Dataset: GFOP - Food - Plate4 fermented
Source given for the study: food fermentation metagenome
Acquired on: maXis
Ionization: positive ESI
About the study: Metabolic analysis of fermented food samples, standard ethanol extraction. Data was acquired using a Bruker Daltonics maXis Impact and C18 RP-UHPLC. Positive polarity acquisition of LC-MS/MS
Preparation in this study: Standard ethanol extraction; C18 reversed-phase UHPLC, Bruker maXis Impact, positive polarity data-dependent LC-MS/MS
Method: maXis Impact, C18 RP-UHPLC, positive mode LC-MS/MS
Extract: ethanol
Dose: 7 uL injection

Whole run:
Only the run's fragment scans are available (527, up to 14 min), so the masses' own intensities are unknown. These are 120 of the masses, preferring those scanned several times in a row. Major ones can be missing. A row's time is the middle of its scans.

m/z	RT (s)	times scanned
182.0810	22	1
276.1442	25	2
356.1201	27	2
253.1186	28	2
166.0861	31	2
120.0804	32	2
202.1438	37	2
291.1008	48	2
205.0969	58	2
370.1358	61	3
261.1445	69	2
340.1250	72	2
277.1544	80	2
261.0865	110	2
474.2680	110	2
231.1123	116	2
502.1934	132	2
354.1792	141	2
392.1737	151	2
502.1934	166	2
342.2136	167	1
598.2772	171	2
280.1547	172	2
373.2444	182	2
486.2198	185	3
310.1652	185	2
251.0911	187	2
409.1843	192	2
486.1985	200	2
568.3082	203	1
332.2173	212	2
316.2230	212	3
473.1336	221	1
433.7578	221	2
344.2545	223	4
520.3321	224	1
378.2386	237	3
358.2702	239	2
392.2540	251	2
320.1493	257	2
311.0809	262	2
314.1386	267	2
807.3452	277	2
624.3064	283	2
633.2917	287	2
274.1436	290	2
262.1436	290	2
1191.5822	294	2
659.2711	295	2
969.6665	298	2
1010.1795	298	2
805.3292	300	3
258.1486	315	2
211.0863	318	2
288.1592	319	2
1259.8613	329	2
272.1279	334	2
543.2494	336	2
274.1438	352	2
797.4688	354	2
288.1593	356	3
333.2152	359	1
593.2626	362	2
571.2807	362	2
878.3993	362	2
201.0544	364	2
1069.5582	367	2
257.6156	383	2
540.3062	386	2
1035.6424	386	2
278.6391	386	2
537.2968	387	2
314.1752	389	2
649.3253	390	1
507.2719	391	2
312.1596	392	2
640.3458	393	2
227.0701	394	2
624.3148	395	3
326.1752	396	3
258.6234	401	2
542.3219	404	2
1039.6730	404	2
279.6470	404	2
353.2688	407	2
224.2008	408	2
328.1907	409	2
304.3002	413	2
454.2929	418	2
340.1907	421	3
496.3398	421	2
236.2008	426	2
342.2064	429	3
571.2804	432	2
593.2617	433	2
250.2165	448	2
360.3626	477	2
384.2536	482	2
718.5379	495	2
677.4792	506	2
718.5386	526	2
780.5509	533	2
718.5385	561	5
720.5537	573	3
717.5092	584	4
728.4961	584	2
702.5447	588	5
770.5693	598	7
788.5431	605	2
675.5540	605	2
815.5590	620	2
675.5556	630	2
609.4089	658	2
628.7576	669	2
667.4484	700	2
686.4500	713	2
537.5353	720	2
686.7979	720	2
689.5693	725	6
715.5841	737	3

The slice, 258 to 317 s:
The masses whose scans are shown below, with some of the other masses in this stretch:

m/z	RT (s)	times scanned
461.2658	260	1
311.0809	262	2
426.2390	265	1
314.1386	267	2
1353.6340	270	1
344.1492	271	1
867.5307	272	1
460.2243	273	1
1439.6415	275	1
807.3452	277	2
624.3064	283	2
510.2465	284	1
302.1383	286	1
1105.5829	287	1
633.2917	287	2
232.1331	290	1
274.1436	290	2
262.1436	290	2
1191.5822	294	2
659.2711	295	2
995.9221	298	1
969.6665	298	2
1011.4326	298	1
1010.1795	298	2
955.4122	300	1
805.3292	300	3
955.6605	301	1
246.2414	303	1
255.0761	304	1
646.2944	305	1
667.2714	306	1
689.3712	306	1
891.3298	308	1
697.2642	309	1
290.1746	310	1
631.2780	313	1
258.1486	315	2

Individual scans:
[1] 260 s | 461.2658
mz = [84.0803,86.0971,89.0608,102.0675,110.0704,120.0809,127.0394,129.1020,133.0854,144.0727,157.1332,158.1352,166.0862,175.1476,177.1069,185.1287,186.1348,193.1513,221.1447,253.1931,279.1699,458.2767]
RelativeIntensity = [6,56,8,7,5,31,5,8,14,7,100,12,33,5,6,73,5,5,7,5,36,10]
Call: Small ions: 166.0862 C9H12NO2+, 157.1332 C8H17N2O+, 133.0854 C6H13O3+, 129.1020 C6H13N2O+, 120.0809 C8H10N+, 110.0704 C5H8N3+, 84.0803 C5H10N+. Possible markers: 120.0809 (phenylalanine immonium). Formula: undetermined. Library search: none.

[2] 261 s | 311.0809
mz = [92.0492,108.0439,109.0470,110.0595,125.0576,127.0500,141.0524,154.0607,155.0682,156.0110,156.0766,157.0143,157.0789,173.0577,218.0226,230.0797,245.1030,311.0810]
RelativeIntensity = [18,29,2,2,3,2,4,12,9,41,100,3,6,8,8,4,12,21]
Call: Likely Sulfadimethoxine, COc1cc(NS(=O)(=O)c2ccc(N)cc2)nc(OC)n1 (C12H14N4O4S, [M+H]+). Confidence 0.79.
Annotated peaks:
- 311.0810 = C12H15N4O4S+ precursor
- 245.1030 = C12H13N4O2+ loss of H2O2S
- 218.0226 = C6H8N3O4S+ from *S(=O)(=O)Nc1cc(OC)nc(OC)n1
- 156.0766 = C6H10N3O2+ from *Nc1cc(OC)nc(OC)n1
- 156.0110 = C6H6NO2S+ from *S(=O)(=O)c1ccc(N)cc1
- 154.0607 = C6H8N3O2+ from *Nc1cc(OC)nc(OC)n1
- 108.0439 = C6H6NO+
- 92.0492 = C6H6N+ from *c1ccc(N)cc1
Chance of each structure for C12H14N4O4S [M+H]+:
- Sulfadimethoxine, COc1cc(NS(=O)(=O)c2ccc(N)cc2)nc(OC)n1, p=79%
- sulphamoprine, COc1cc(OC)nc(NS(=O)(=O)c2ccc(N)cc2)n1, p=9%
- Sulfadoxine, COc1ncnc(NS(=O)(=O)c2ccc(N)cc2)c1OC, p=5%
- not listed, p=7%

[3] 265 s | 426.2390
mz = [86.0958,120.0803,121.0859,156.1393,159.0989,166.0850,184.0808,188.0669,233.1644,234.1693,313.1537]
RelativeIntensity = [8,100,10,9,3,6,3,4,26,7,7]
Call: Ion C24H32N3O4+, likely [M+H]+ of C24H31N3O4; structure open. Confidence 0.96.
Annotated peaks:
- 313.1537 = C18H21N2O3+ loss of C6H11NO
- 233.1644 = C14H21N2O+ loss of C10H11NO3
- 188.0669 = C6H10N3O4+
- 166.0850 = C9H12NO2+
- 120.0803 = C8H10N+
- 86.0958 = C5H12N+
Chance of each structure for C24H31N3O4 [M+H]+:
- Phe-Leu-Phe, CC(C)CC(NC(=O)C(N)Cc1ccccc1)C(=O)NC(Cc1ccccc1)C(=O)O, p=25%
- Leu-Phe-Phe, CC(C)CC(N)C(=O)NC(Cc1ccccc1)C(=O)NC(Cc1ccccc1)C(=O)O, p=14%
- Phe-Phe-Leu, CC(C)CC(NC(=O)C(Cc1ccccc1)NC(=O)C(N)Cc1ccccc1)C(=O)O, p=4%
- Phe-Ile-Phe, CCC(C)C(NC(=O)C(N)Cc1ccccc1)C(=O)NC(Cc1ccccc1)C(=O)O, p=3%
- not listed, p=54%

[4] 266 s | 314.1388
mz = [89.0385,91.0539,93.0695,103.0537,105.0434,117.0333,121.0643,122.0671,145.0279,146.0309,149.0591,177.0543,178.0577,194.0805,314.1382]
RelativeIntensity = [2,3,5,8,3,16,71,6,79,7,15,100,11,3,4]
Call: C18H19NO4, seen as [M+H]+. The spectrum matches feruloyltyramine, COc1cc(C=CC(=O)NCCc2ccc(O)cc2)ccc1O (MSI level 2).
Annotated peaks:
- 314.1382 = C18H20NO4+ precursor
- 194.0805 = C10H12NO3+ from *NC(=O)C=Cc1ccc(O)c(OC)c1
- 177.0543 = C10H9O3+ feruloyl acylium
- 149.0591 = C9H9O2+ from *C=Cc1ccc(O)c(OC)c1
- 145.0279 = C9H5O2+ loss of C9H15NO2
- 121.0643 = C8H9O+ from *CCc1ccc(O)cc1
- 117.0333 = C8H5O+ loss of C10H15NO3
- 103.0537 = C8H7+
- 93.0695 = C7H9+
- 91.0539 = C7H7+ benzyl/tropylium
- 89.0385 = C7H5+

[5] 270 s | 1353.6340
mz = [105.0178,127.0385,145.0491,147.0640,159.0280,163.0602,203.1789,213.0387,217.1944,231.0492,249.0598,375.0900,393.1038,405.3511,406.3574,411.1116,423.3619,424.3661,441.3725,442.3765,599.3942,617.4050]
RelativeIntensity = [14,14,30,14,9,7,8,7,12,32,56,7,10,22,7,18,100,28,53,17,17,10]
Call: Ion formula probably C63H101O31+. Confidence 0.83.
Annotated peaks:
- 441.3725 = C30H49O2+
- 423.3619 = C30H47O+
- 411.1116 = C15H23O13+
- 405.3511 = C30H45+
- 375.0900 = C15H19O11+
- 249.0598 = C9H13O8+
- 231.0492 = C9H11O7+
- 217.1944 = C16H25+
- 213.0387 = C9H9O6+
- 203.1789 = C15H23+
- 163.0602 = C6H11O5+
- 159.0280 = C6H7O5+
- 147.0640 = C6H11O4+
- 145.0491 = C6H9O4+
- 127.0385 = C6H7O3+
- 105.0178 = C3H5O4+

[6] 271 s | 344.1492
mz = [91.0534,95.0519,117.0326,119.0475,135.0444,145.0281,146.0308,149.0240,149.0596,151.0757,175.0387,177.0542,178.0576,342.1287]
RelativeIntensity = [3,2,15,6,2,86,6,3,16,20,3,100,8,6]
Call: Level 2: n-feruloyl-3-methoxytyramine | C19H21NO5 | [M+H]+ | COc1cc(C=CC(O)=NCCc2ccc(O)c(OC)c2)ccc1O.
Annotated peaks:
- 177.0542 = C10H9O3+ loss of C9H13NO2
- 151.0757 = C9H11O2+ loss of C10H11NO3
- 149.0596 = C9H9O2+ loss of C10H13NO3
- 145.0281 = C9H5O2+ loss of C10H17NO3
- 135.0444 = C8H7O2+
- 117.0326 = C8H5O+

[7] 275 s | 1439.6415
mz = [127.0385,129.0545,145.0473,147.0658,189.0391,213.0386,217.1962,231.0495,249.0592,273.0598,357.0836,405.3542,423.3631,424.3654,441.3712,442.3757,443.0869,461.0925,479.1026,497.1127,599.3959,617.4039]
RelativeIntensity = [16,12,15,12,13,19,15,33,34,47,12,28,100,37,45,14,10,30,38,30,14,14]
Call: Small ions: 147.0658 C7H7N4+, 129.0545 C6H9O3+, 127.0385 C6H7O3+. Formula: undetermined. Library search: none.

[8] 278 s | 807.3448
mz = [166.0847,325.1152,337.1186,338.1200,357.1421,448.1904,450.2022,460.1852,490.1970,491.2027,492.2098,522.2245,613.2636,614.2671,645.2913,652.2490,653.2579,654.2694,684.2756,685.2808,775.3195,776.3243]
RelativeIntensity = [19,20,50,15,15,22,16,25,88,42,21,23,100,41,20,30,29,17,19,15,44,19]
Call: Ion C41H51N4O13+, likely [M+H]+ of C41H50N4O13; structure open. Confidence 0.97. Likely class: Tetrapyrroles and derivatives.
Annotated peaks:
- 685.2808 = C36H45O13+ loss of C5H6N4
- 654.2694 = C38H40NO9+ loss of C3H11N3O4
- 653.2579 = C35H41O12+ loss of C6H10N4O
- 645.2913 = C35H41N4O8+ loss of C6H10O5
- 522.2245 = C33H32NO5+
- 492.2098 = C27H30N3O6+
- 460.1852 = C26H26N3O5+
- 357.1421 = C19H21N2O5+
- 325.1152 = C15H19NO7+•
- 166.0847 = C7H10N4O+•
Chance of each structure for C41H50N4O13 [M+H]+:
- C=CC1=C(C)C(Cc2[nH]c(C3c4[nH]c(Cc5[nH]c(C=O)c(C)c5CCOC5OC(CO)C(O)C(O)C5O)c(C)c4C(=O)C3C(=O)OC)c(CCC(=O)O)c2C)NC1=O, p=48%
- not listed, p=52%

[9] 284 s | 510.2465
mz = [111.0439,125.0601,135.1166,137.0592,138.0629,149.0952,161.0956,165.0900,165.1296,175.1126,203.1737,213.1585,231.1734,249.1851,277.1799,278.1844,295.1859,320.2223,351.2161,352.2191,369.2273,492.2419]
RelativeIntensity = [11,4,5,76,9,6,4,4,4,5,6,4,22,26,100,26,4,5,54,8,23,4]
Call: Neutral losses: C2H8NO4P to 369.2273. Small ions: 135.1166 C10H15+, 111.0439 C6H7O2+. Formula: undetermined. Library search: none.

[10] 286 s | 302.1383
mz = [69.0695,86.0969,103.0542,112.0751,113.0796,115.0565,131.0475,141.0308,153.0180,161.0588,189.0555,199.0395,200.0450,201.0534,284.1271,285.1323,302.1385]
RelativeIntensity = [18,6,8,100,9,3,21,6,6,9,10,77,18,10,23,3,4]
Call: C17H19NO4, [M+H]+, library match (level 2). SMILES O=C(C1OC1C=Cc1ccc2c(c1)OCO2)N1CCCCC1.
Annotated peaks:
- 302.1385 = C17H20NO4+ precursor
- 284.1271 = C17H18NO3+ loss of H2O
- 201.0534 = C12H9O3+ loss of C5H11NO
- 161.0588 = C10H9O2+ loss of C7H11NO2
- 112.0751 = C6H10NO+ from *C(=O)N1CCCCC1
- 103.0542 = C8H7+ loss of C9H13NO4
- 86.0969 = C5H12N+ from *N1CCCCC1

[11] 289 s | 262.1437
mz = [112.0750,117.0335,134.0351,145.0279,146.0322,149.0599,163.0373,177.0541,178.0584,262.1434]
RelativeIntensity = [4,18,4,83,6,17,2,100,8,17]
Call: The ion is C15H20NO3+. Confidence 1.00.
Annotated peaks:
- 262.1434 = C15H20NO3+ precursor
- 177.0541 = C10H9O3+ loss of C5H11N
- 149.0599 = C9H9O2+ loss of C6H11NO
- 145.0279 = C9H5O2+ loss of C6H15NO
- 117.0335 = C8H5O+ loss of C7H15NO2

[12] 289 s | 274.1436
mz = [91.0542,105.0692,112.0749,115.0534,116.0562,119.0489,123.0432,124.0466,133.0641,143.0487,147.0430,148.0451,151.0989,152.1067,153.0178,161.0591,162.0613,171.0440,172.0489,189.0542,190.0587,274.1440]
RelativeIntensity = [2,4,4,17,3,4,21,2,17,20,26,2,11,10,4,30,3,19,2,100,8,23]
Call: Tentatively O=C(C=CC=Cc1ccc(O)c(O)c1)N1CCCCC1 (C16H19NO3, [M+H]+). Confidence 0.65.
Annotated peaks:
- 274.1440 = C16H20NO3+ precursor
- 189.0542 = C11H9O3+ loss of C5H11N
- 171.0440 = C11H7O2+ loss of C5H13NO
- 161.0591 = C10H9O2+ loss of C6H11NO
- 152.1067 = C9H14NO+ loss of C7H6O2
- 151.0989 = C9H13NO+•
- 147.0430 = C9H7O2+ loss of C7H13NO
- 143.0487 = C10H7O+ loss of C6H13NO2
- 133.0641 = C9H9O+ loss of C7H11NO2
- 123.0432 = C7H7O2+ loss of C9H13NO
- 119.0489 = C8H7O+ loss of C8H13NO2
- 115.0534 = C9H7+ loss of C7H13NO3
- 112.0749 = C6H10NO+ loss of C10H10O2
Chance of each structure for C16H19NO3 [M+H]+:
- O=C(C=CC=Cc1ccc(O)c(O)c1)N1CCCCC1, p=65%
- O=C(C=CC=Cc1cccc(O)c1O)N1CCCCC1 (in silico), p=3%
- not listed, p=32%

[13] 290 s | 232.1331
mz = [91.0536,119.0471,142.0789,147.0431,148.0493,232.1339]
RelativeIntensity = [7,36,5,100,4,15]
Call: The ion is C14H18NO2+. Confidence 1.00.
Annotated peaks:
- 232.1339 = C14H18NO2+ precursor
- 147.0431 = C9H7O2+ loss of C5H11N
- 91.0536 = C7H7+ loss of C7H11NO2

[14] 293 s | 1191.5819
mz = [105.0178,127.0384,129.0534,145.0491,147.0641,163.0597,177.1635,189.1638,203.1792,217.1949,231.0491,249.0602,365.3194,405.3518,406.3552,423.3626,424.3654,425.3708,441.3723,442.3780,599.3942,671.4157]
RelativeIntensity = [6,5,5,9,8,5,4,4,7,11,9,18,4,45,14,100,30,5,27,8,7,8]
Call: Ion formula probably C57H91O26+. The call may need more than this one scan. Confidence 0.54.
Annotated peaks:
- 441.3723 = C30H49O2+
- 423.3626 = C30H47O+
- 405.3518 = C30H45+
- 249.0602 = C9H13O8+
- 231.0491 = C9H11O7+
- 217.1949 = C16H25+
- 203.1792 = C15H23+
- 163.0597 = C6H11O5+
- 147.0641 = C6H11O4+
- 145.0491 = C6H9O4+
- 129.0534 = C6H9O3+
- 127.0384 = C6H7O3+
- 105.0178 = C3H5O4+

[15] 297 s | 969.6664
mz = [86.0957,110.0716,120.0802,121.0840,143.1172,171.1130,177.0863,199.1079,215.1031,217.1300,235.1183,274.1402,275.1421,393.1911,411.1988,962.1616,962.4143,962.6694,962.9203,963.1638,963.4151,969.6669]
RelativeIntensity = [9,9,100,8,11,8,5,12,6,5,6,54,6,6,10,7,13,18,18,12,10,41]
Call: Small ions: 143.1172 C7H15N2O+, 120.0802 C8H10N+, 86.0957 C5H12N+. Possible markers: 120.0802 (phenylalanine immonium). Formula: undetermined. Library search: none.

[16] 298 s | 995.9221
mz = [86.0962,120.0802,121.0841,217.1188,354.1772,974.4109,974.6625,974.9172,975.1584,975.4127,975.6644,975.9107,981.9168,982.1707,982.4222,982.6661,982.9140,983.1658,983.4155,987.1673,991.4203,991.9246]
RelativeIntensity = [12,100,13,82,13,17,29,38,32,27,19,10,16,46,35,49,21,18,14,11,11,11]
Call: Neutral losses: HF to 975.9107. Small ions: 120.0802 C8H10N+, 86.0962 C5H12N+. Possible markers: 120.0802 (phenylalanine immonium). Formula: undetermined. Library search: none.

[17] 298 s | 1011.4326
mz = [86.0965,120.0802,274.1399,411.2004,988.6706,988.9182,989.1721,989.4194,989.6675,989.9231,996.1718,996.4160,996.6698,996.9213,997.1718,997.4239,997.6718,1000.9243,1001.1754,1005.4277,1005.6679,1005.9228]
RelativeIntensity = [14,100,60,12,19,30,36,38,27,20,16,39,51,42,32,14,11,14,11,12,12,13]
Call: Small ions: 120.0802 C8H10N+, 86.0965 C5H12N+. Possible markers: 120.0802 (phenylalanine immonium). Formula: undetermined. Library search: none.

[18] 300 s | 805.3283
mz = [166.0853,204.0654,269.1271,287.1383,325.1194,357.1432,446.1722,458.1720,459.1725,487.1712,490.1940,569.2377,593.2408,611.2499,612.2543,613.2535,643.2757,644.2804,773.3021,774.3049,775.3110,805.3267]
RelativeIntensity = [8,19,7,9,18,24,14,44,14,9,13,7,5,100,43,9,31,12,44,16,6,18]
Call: [M+H]+ of C41H48N4O13. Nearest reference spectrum Ep-PxB-5, C=CC1=C(C)C(=Cc2[nH]c(C3c4[nH]c(Cc5[nH]c(C=O)c(C)c5CCOC5OC(CO)C(O)C(O)C5O)c(C)c4C(=O)C3C(=O)OC)c(CCC(=O)O)c2C)NC1=O; the fit is partial, so an isomer is as likely.
Annotated peaks:
- 805.3267 = C41H49N4O13+ precursor
- 773.3021 = C40H45N4O12+ loss of CH4O
- 643.2757 = C35H39N4O8+ loss of C6H10O5
- 490.1940 = C27H28N3O6+
- 487.1712 = C24H27N2O9+
- 357.1432 = C19H21N2O5+
- 325.1194 = C21H15N3O+•
- 287.1383 = C16H19N2O3+
- 269.1271 = C16H17N2O2+
- 204.0654 = C11H10NO3+
- 166.0853 = C9H12NO2+

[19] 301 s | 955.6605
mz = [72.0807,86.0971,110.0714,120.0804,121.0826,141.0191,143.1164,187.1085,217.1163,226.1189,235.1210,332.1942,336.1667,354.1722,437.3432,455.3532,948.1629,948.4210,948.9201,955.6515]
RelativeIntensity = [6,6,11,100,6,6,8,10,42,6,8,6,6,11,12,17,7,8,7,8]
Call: Small ions: 120.0804 C8H10N+, 72.0807 C4H10N+. Possible markers: 120.0804 (phenylalanine immonium). Formula: undetermined. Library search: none.

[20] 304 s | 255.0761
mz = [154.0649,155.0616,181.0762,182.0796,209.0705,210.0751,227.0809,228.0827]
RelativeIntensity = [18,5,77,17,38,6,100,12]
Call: The ion is C14H11N2O3+. Confidence 1.00.
Annotated peaks:
- 227.0809 = C13H11N2O2+ loss of CO
- 209.0705 = C13H9N2O+ loss of CH2O2
- 181.0762 = C12H9N2+ loss of C2H2O3
- 154.0649 = C11H8N+ loss of C3H3NO3

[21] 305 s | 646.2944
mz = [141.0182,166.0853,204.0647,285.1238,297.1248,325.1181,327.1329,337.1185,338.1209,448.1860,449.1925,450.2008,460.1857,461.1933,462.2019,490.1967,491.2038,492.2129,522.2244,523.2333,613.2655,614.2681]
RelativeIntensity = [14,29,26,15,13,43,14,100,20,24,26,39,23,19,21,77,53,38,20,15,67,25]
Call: Small ions: 141.0182 C6H5O4+. Formula: undetermined. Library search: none.

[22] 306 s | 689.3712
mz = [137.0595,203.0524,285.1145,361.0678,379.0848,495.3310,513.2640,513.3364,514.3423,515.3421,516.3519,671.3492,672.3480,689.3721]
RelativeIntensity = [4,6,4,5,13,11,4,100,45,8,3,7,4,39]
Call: Neutral losses: C6H8O6 to 513.3364. Formula: undetermined. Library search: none.

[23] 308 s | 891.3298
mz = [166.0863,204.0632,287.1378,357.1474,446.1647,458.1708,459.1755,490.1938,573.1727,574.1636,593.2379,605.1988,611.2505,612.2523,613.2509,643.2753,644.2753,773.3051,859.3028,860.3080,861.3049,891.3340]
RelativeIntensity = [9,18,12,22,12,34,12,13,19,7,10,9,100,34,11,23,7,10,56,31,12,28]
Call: Likely Ep-PxB-4, C=CC1=C(C)C(=Cc2[nH]c(C3c4[nH]c(Cc5[nH]c(C=O)c(C)c5CCOC5OC(COC(=O)CC(=O)O)C(O)C(O)C5O)c(C)c4C(=O)C3C(=O)OC)c(CCC(=O)O)c2C)NC1=O or a close isomer (C44H50N4O16, [M+H]+). Confidence 0.76. Likely class: Tetrapyrroles and derivatives.
Annotated peaks:
- 891.3340 = C44H51N4O16+ precursor
- 860.3080 = C43H48N4O15+•
- 859.3028 = C43H47N4O15+ loss of CH4O
- 644.2753 = C39H38N3O6+
- 574.1636 = C26H28N3O12+
- 573.1727 = C32H29O10+
- 490.1938 = C27H28N3O6+
- 357.1474 = C24H21O3+
- 287.1378 = C16H19N2O3+
- 204.0632 = C9H8N4O2+•
- 166.0863 = C9H12NO2+

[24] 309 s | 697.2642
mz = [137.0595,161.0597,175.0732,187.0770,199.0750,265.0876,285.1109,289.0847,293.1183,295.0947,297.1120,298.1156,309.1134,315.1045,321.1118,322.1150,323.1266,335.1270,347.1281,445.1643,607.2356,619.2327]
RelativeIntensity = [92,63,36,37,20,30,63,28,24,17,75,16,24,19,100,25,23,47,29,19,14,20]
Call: Small ions: 137.0595 C8H9O2+. Formula: undetermined. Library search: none.

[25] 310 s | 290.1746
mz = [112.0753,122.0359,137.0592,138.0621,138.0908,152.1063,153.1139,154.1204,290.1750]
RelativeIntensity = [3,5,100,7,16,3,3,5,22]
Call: The ion is C17H24NO3+. Confidence 0.99.
Annotated peaks:
- 290.1750 = C17H24NO3+ precursor
- 138.0908 = C8H12NO+ loss of C9H12O2
- 137.0592 = C8H9O2+ loss of C9H15NO

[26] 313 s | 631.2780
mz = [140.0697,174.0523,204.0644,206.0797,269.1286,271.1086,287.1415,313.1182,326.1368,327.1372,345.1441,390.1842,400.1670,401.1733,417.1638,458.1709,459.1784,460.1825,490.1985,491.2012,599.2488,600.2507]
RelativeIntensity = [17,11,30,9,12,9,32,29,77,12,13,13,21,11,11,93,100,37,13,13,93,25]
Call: Tentatively C=CC1=C(C)C(=Cc2[nH]c(C3c4[nH]c(CC5NC(=O)C(C)=C5CCO)c(C)c4C(=O)C3C(=O)OC)c(CCC(=O)O)c2C)NC1=O (C34H38N4O8, [M+H]+). Confidence 0.65.
Annotated peaks:
- 599.2488 = C33H35N4O7+ loss of CH4O
- 490.1985 = C32H28NO4+
- 459.1784 = C28H27O6+ loss of C6H12N4O2
- 417.1638 = C21H25N2O7+
- 401.1733 = C26H25O4+
- 400.1670 = C26H24O4+•
- 345.1441 = C18H21N2O5+
- 326.1368 = C19H20NO4+
- 313.1182 = C17H17N2O4+
- 287.1415 = C21H19O+
- 269.1286 = C16H17N2O2+
- 206.0797 = C11H12NO3+
- 204.0644 = C11H10NO3+
- 140.0697 = C7H10NO2+
Chance of each structure for C34H38N4O8 [M+H]+:
- C=CC1=C(C)C(=Cc2[nH]c(C3c4[nH]c(CC5NC(=O)C(C)=C5CCO)c(C)c4C(=O)C3C(=O)OC)c(CCC(=O)O)c2C)NC1=O, p=65%
- C=CC1=C(C)C(c2[nH]c(C3c4[nH]c(Cc5[nH]c(C=O)c(C)c5CCO)c(C)c4C(=O)C3C(=O)OC)c(CCC(=O)O)c2C)NC1=O, p=4%
- not listed, p=31%

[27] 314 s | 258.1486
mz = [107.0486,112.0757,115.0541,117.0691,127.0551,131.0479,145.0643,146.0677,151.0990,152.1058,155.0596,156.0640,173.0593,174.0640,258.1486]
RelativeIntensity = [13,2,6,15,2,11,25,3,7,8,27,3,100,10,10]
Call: The ion is C16H20NO2+. Confidence 1.00.
Annotated peaks:
- 258.1486 = C16H20NO2+ precursor
- 173.0593 = C11H9O2+ loss of C5H11N
- 152.1058 = C9H14NO+ loss of C7H6O
- 145.0643 = C10H9O+ loss of C6H11NO
- 131.0479 = C9H7O+ loss of C7H13NO
- 117.0691 = C9H9+ loss of C7H11NO2
- 115.0541 = C9H7+ loss of C7H13NO2
- 107.0486 = C7H7O+ loss of C9H13NO

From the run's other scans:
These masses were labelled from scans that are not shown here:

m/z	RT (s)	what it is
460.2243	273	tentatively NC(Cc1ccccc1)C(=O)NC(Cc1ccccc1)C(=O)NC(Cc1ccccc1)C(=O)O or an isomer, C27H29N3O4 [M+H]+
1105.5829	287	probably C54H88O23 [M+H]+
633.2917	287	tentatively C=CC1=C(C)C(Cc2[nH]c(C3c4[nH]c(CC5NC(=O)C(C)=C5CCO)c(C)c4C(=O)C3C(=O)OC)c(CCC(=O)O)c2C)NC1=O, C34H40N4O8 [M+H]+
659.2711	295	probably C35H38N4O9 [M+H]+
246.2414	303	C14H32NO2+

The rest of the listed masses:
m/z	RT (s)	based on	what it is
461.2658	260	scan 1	unlabelled
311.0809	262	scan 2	likely Sulfadimethoxine, C12H14N4O4S [M+H]+, often an added standard
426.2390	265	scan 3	probably C24H31N3O4 [M+H]+
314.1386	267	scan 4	putatively feruloyltyramine, C18H19NO4 [M+H]+
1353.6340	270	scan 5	tentatively C63H101O31+
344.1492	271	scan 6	putatively n-feruloyl-3-methoxytyramine, C19H21NO5 [M+H]+
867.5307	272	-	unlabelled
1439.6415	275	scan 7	unlabelled
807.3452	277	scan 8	probably C41H50N4O13 [M+H]+
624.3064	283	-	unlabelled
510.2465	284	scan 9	unlabelled
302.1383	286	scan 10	putatively O=C(C1OC1C=Cc1ccc2c(c1)OCO2)N1CCCCC1, C17H19NO4 [M+H]+
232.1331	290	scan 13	C14H18NO2+
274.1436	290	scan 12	tentatively O=C(C=CC=Cc1ccc(O)c(O)c1)N1CCCCC1, C16H19NO3 [M+H]+
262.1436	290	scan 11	C15H20NO3+
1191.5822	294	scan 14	tentatively C57H91O26+
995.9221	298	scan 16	unlabelled
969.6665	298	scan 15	unlabelled
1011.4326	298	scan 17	unlabelled
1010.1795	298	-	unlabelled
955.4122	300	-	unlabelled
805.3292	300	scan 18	tentatively Ep-PxB-5 or an isomer, C41H48N4O13 [M+H]+
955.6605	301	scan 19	unlabelled
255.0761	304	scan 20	C14H11N2O3+
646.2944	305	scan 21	unlabelled
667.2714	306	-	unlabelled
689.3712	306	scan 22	unlabelled
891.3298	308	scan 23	likely Ep-PxB-4 or an isomer, C44H50N4O16 [M+H]+
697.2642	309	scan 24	unlabelled
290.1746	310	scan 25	C17H24NO3+
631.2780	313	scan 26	tentatively C=CC1=C(C)C(=Cc2[nH]c(C3c4[nH]c(CC5NC(=O)C(C)=C5CCO)c(C)c4C(=O)C3C(=O)OC)c(CCC(=O)O)c2C)NC1=O, C34H38N4O8 [M+H]+
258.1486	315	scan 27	C16H20NO2+